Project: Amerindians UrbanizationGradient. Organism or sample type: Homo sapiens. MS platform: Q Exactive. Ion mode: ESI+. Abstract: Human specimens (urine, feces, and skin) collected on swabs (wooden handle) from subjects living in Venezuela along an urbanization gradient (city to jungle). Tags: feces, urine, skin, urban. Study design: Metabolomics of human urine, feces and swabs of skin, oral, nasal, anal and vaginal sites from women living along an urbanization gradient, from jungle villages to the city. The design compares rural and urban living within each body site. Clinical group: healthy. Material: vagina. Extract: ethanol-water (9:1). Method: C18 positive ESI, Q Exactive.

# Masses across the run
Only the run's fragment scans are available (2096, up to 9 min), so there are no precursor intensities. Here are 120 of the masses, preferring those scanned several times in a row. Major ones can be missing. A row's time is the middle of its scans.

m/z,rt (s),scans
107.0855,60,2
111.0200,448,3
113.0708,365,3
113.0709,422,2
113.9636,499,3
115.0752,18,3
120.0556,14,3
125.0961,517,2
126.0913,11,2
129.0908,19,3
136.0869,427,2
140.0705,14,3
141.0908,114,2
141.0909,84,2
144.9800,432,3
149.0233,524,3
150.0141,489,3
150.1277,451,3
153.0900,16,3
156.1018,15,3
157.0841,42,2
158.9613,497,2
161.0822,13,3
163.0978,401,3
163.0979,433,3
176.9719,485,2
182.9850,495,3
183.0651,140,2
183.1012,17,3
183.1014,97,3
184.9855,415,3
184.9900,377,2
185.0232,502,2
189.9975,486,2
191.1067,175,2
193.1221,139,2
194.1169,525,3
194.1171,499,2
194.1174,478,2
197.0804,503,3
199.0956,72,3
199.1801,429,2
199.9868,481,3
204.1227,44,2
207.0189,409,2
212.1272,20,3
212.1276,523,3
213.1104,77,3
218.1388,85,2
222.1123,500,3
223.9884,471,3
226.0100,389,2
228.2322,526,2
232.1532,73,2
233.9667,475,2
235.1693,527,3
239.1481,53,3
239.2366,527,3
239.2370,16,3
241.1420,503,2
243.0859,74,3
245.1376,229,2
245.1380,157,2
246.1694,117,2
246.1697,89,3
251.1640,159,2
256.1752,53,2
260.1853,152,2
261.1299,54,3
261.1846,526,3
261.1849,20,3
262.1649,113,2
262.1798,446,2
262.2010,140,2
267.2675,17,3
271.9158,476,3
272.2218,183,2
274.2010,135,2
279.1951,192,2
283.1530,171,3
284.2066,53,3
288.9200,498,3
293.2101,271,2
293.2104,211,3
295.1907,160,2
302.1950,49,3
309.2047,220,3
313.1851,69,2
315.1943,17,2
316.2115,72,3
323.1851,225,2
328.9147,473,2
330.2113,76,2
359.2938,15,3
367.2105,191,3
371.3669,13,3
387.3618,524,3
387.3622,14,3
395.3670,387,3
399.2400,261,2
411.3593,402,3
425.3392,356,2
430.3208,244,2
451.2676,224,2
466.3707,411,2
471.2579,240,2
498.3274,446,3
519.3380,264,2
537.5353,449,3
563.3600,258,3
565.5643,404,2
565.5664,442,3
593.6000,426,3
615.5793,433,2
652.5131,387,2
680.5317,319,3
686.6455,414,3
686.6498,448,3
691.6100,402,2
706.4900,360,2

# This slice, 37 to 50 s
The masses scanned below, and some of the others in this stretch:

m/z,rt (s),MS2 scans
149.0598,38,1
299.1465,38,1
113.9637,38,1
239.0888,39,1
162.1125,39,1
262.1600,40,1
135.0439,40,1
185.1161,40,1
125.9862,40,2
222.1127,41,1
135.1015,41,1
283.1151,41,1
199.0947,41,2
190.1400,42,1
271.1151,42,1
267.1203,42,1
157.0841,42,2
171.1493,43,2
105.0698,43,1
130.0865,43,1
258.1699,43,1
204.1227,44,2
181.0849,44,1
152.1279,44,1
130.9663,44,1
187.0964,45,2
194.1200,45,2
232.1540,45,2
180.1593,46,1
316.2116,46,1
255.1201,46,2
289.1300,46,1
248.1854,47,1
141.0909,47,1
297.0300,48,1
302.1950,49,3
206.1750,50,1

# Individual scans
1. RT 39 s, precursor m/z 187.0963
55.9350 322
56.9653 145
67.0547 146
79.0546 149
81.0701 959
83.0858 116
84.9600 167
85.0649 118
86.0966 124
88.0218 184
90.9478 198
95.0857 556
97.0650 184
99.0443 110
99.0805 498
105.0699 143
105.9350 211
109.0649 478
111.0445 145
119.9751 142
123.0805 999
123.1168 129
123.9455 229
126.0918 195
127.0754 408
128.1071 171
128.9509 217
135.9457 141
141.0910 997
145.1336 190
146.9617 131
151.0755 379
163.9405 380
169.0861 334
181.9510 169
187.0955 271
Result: Neutral losses: H2O to 169.0861, 2 H2O to 151.0755, CH2O2 to 141.0910, C2H4O2 to 127.0754. Fragments with one fitting formula: 126.0918 C7H12NO+, 111.0445 C6H7O2+, 109.0649 C7H9O+, 99.0805 C6H11O+, 99.0443 C5H7O2+, 97.0650 C6H9O+, 95.0857 C7H11+, 85.0649 C5H9O+, 83.0858 C6H11+, 81.0701 C6H9+, 79.0546 C6H7+, 67.0547 C5H7+. No formula scored well. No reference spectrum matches.

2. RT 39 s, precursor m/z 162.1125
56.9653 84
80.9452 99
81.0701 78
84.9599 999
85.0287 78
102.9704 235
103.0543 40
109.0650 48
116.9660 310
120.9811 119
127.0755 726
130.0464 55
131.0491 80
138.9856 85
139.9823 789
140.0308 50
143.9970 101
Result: C7H16NO3+; most likely C7H12O3 as [M+NH4]+. No structure assigned. Some main peaks are unassigned, so the spectrum may be mixed.

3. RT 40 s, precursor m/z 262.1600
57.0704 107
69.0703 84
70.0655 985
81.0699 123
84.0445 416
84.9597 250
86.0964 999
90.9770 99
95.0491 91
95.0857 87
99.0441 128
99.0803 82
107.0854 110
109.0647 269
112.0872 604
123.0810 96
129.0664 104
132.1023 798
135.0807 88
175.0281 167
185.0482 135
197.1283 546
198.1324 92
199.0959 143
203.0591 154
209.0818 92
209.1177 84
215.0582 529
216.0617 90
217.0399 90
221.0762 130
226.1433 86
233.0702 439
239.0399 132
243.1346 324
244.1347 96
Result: Fragments with one fitting formula: 132.1023 C6H14NO2+, 99.0441 C5H7O2+, 95.0857 C7H11+, 86.0964 C5H12N+, 84.0445 C4H6NO+, 81.0699 C6H9+, 70.0655 C4H8N+, 69.0703 C5H9+, 57.0704 C4H9+. Often a marker: 86.0964 (leucine or isoleucine immonium), 84.0445 (glutamate or glutamine fragment), 70.0655 (proline immonium); isomers are possible. No formula scored well. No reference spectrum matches.

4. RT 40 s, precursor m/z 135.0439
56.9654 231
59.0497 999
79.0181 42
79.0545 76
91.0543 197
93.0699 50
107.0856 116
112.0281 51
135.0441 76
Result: Composition C8H7O2+; not identified further.

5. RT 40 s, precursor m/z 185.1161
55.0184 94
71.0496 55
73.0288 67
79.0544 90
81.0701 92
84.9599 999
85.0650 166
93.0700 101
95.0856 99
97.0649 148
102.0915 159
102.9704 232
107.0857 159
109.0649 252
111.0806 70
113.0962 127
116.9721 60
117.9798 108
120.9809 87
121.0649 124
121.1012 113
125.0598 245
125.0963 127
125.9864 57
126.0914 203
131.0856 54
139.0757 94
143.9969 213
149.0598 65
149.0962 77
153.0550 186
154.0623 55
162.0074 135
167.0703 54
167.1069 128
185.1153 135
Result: C10H17O3+; most likely C10H16O3 as [M+H]+. No structure assigned. Some main peaks are unassigned, so the spectrum may be mixed.

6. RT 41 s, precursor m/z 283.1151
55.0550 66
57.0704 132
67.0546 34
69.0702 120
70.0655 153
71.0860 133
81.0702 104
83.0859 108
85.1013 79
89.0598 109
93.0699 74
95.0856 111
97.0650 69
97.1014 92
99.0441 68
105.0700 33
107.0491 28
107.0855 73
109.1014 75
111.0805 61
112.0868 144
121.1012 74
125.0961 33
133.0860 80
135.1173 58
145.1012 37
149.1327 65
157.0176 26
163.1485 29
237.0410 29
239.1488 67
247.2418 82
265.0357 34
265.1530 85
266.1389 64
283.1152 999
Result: Fragments with one fitting formula: 145.1012 C11H13+, 112.0868 C5H10N3+, 111.0805 C7H11O+, 109.1014 C8H13+, 107.0855 C8H11+, 105.0700 C8H9+, 97.1014 C7H13+, 97.0650 C6H9O+, 95.0856 C7H11+, 93.0699 C7H9+, 89.0598 C4H9O2+, 85.1013 C6H13+, 83.0859 C6H11+, 81.0702 C6H9+, 71.0860 C5H11+, 70.0655 C4H8N+, 69.0702 C5H9+, 67.0546 C5H7+, 57.0704 C4H9+, 55.0550 C4H7+. Often a marker: 89.0598 (polyethylene glycol unit), 70.0655 (proline immonium); isomers are possible. Formula candidates: C10H15N6O4+, score 0.20. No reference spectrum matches.

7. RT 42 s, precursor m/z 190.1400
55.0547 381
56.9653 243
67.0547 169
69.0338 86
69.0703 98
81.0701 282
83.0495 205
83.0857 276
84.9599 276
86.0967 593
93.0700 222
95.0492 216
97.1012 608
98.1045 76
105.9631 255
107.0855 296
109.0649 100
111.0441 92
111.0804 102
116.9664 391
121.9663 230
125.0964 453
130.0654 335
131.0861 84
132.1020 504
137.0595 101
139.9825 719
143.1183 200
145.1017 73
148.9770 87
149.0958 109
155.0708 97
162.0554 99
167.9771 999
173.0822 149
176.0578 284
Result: No formula scored well. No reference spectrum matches.

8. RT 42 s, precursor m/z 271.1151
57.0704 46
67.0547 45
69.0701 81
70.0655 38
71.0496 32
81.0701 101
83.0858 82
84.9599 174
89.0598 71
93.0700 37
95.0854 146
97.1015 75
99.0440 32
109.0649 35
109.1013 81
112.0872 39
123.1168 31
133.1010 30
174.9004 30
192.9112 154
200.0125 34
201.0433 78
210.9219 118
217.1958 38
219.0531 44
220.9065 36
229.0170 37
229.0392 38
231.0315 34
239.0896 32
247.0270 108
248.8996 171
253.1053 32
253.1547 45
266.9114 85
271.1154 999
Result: Neutral losses: H2O to 253.1053, CH4O to 239.0896. Fragments with one fitting formula: 109.1013 C8H13+, 109.0649 C7H9O+, 97.1015 C7H13+, 95.0854 C7H11+, 93.0700 C7H9+, 89.0598 C4H9O2+, 83.0858 C6H11+, 81.0701 C6H9+, 71.0496 C4H7O+, 70.0655 C4H8N+, 69.0701 C5H9+, 67.0547 C5H7+, 57.0704 C4H9+. Often a marker: 89.0598 (polyethylene glycol unit), 70.0655 (proline immonium); isomers are possible. No formula scored well. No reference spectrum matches.

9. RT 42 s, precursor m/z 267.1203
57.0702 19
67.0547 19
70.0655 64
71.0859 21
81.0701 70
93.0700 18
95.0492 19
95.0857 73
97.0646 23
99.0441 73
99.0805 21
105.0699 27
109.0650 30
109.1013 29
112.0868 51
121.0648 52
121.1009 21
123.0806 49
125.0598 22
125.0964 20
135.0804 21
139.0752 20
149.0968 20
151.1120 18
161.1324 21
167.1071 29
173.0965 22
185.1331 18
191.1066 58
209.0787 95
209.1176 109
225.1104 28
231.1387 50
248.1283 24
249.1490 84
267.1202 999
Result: Neutral losses: C2H2O to 225.1104. Fragments with one fitting formula: 151.1120 C10H15O+, 125.0598 C7H9O2+, 112.0868 C5H10N3+, 109.1013 C8H13+, 109.0650 C7H9O+, 105.0699 C8H9+, 99.0805 C6H11O+, 95.0857 C7H11+, 95.0492 C6H7O+, 93.0700 C7H9+, 81.0701 C6H9+, 71.0859 C5H11+, 70.0655 C4H8N+, 67.0547 C5H7+, 57.0702 C4H9+. Often a marker: 70.0655 (proline immonium); isomers are possible. No formula scored well. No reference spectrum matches.

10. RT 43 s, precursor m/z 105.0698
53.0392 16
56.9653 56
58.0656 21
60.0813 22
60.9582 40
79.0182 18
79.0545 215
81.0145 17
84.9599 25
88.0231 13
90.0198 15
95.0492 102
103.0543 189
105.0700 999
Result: Composition C8H9+; not identified further.

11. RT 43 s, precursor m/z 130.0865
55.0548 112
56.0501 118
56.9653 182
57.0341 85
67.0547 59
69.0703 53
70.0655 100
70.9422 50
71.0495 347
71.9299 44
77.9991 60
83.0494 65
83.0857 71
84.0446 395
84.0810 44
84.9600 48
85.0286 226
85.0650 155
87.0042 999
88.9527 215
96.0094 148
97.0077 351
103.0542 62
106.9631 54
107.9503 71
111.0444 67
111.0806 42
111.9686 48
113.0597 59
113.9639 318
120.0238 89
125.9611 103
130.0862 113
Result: Composition C6H12NO2+; not identified further. Some main peaks are unassigned, so the spectrum may be mixed.

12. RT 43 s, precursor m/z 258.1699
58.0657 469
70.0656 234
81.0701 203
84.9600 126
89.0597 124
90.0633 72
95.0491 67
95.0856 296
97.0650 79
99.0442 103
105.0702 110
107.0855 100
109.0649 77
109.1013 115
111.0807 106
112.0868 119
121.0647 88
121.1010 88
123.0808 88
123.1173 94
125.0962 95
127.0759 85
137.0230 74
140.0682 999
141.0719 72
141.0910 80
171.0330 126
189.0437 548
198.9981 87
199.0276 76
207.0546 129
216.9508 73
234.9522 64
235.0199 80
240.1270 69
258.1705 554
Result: Ion formula probably C13H24NO4+.

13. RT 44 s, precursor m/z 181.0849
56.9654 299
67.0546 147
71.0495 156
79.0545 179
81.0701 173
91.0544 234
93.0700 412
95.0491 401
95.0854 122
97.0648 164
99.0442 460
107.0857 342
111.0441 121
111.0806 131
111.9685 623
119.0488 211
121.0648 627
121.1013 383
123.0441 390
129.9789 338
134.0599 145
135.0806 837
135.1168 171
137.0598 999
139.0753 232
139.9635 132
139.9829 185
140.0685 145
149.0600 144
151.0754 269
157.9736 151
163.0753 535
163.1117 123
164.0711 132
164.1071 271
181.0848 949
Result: C10H13O3+; most likely C10H12O3 as [M+H]+. No structure assigned. (p = 0.70).
Peaks: 67.0546 C5H7+; 71.0495 C4H7O+; 79.0545 C6H7+; 81.0701 C6H9+; 91.0544 C7H7+; 93.0700 C7H9+; 95.0491 C6H7O+; 95.0854 C7H11+; 97.0648 C6H9O+; 99.0442 C5H7O2+; 107.0857 C8H11+; 111.0441 C6H7O2+; 111.0806 C7H11O+; 119.0488 C8H7O+; 121.0648 C8H9O+; 123.0441 C7H7O2+; 135.0806 C9H11O+; 137.0598 C8H9O2+; 139.0753 C8H11O2+; 149.0600 C9H9O2+; 151.0754 C9H11O2+; 163.0753 C10H11O2+; 181.0848 precursor

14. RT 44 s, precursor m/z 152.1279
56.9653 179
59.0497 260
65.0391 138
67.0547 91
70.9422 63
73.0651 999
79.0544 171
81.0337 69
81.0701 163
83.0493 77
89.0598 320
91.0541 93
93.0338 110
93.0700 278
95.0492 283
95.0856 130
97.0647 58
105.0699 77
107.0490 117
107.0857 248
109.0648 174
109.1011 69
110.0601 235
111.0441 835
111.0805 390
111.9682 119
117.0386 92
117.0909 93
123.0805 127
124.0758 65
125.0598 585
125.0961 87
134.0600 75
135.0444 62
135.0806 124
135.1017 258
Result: [M+NH4]+ of C6H14O3; best candidate, uncertain: 2-(2-Ethoxyethoxy)ethanol, CCOCCOCCO. Some main peaks are unassigned, so the spectrum may be mixed.

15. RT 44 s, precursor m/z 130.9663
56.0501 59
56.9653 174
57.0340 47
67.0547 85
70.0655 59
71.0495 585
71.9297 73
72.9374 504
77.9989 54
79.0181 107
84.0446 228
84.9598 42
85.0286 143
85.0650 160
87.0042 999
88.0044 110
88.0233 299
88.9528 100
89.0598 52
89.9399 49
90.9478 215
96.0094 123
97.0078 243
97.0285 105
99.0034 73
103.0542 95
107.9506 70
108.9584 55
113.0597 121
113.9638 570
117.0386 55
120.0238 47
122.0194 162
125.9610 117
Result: Probably not a sample metabolite as such: iron adduct ion, FeC2H5NO2+. (p = 0.97)

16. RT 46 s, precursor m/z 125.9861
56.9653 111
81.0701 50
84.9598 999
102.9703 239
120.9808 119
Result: Probably not a sample metabolite as such: calcium adduct ion, CaC3H4NO2+. (p = 0.65)

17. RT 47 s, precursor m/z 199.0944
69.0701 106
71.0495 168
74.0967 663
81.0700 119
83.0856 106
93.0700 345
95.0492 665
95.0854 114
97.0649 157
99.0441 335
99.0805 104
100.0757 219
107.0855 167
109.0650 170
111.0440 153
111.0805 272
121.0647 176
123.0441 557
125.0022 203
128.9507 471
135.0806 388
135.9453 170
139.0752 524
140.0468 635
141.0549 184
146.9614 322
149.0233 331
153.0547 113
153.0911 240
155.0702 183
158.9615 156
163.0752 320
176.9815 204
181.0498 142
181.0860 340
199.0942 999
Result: Fragments with one fitting formula: 141.0549 C7H9O3+, 99.0805 C6H11O+, 95.0854 C7H11+, 83.0856 C6H11+, 71.0495 C4H7O+, 69.0701 C5H9+. No formula scored well. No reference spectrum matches.

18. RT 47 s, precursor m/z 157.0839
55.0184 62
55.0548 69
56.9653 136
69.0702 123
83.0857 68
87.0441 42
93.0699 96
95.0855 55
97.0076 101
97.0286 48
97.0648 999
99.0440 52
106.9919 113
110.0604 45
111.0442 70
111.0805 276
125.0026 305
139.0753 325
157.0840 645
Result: Appears at about the same time as scan 14, and the two masses fit one molecule, C6H14O3, as [M+NH4]+ there and [M+Na]+ here. So this ion is probably C6H14NaO3+.

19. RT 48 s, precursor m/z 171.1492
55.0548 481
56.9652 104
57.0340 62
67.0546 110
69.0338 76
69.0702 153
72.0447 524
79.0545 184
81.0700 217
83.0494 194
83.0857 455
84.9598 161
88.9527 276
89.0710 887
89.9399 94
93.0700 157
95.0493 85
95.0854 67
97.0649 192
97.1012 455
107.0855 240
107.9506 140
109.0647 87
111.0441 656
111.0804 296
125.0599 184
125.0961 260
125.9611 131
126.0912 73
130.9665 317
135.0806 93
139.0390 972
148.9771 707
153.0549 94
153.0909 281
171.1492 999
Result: Ion formula probably C9H19N2O+. (p = 0.57).
Peaks: 55.0548 C4H7+; 57.0340 C3H5O+; 67.0546 C5H7+; 69.0338 C4H5O+; 69.0702 C5H9+; 72.0447 C3H6NO+; 79.0545 C6H7+; 81.0700 C6H9+; 83.0494 C5H7O+; 83.0857 C6H11+; 89.0710 C3H9N2O+; 93.0700 C7H9+; 95.0854 C7H11+; 97.0649 C6H9O+; 97.1012 C7H13+; 107.0855 C8H11+; 111.0804 C7H11O+; 126.0912 C7H12NO+; 171.1492 precursor

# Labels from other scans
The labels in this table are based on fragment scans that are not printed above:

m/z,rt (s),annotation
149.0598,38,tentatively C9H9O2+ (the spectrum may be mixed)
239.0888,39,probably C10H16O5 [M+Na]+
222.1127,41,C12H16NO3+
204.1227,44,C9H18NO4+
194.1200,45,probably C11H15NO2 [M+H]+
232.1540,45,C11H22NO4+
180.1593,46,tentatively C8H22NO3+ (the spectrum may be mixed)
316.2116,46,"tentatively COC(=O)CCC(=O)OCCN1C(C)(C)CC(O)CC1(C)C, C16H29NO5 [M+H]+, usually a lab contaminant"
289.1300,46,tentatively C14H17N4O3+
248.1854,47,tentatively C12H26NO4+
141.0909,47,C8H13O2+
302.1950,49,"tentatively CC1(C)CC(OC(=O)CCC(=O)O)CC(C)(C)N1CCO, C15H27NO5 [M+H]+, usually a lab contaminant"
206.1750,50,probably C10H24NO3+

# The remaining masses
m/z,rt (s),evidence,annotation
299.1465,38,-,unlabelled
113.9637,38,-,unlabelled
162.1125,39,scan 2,probably C7H12O3 [M+NH4]+ (the spectrum may be mixed)
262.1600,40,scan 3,unlabelled
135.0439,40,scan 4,probably C8H7O2+
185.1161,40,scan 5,probably C10H16O3 [M+H]+ (the spectrum may be mixed)
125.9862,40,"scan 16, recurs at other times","probably a calcium adduct ion (perhaps background, or a peak's tail)"
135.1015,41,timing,"probably [M+H]+ of the molecule that gives 152.1279 (tentatively 2-(2-Ethoxyethoxy)ethanol), usually a lab contaminant"
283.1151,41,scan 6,unlabelled
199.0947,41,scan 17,unlabelled
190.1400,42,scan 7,unlabelled
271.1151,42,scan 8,unlabelled
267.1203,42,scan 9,unlabelled
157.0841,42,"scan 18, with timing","probably [M+Na]+ of the molecule that gives 152.1279 (tentatively 2-(2-Ethoxyethoxy)ethanol), usually a lab contaminant"
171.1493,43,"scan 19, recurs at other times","tentatively C9H19N2O+ (perhaps background, or a peak's tail)"
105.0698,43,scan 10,probably C8H9+
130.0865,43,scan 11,probably C6H12NO2+ (the spectrum may be mixed)
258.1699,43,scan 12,tentatively C13H24NO4+
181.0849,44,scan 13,probably C10H12O3 [M+H]+
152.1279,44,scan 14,"tentatively 2-(2-Ethoxyethoxy)ethanol, C6H14O3 [M+NH4]+ (the spectrum may be mixed), usually a lab contaminant"
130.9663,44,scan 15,probably an iron adduct ion
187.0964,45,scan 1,unlabelled
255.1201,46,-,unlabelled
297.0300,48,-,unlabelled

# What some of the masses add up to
- At 44 s, 3 masses probably come from one molecule, tentatively 2-(2-Ethoxyethoxy)ethanol (C6H14O3), usually a lab contaminant: 152.1279 [M+NH4]+, 135.1015 [M+H]+ and 157.0841 [M+Na]+.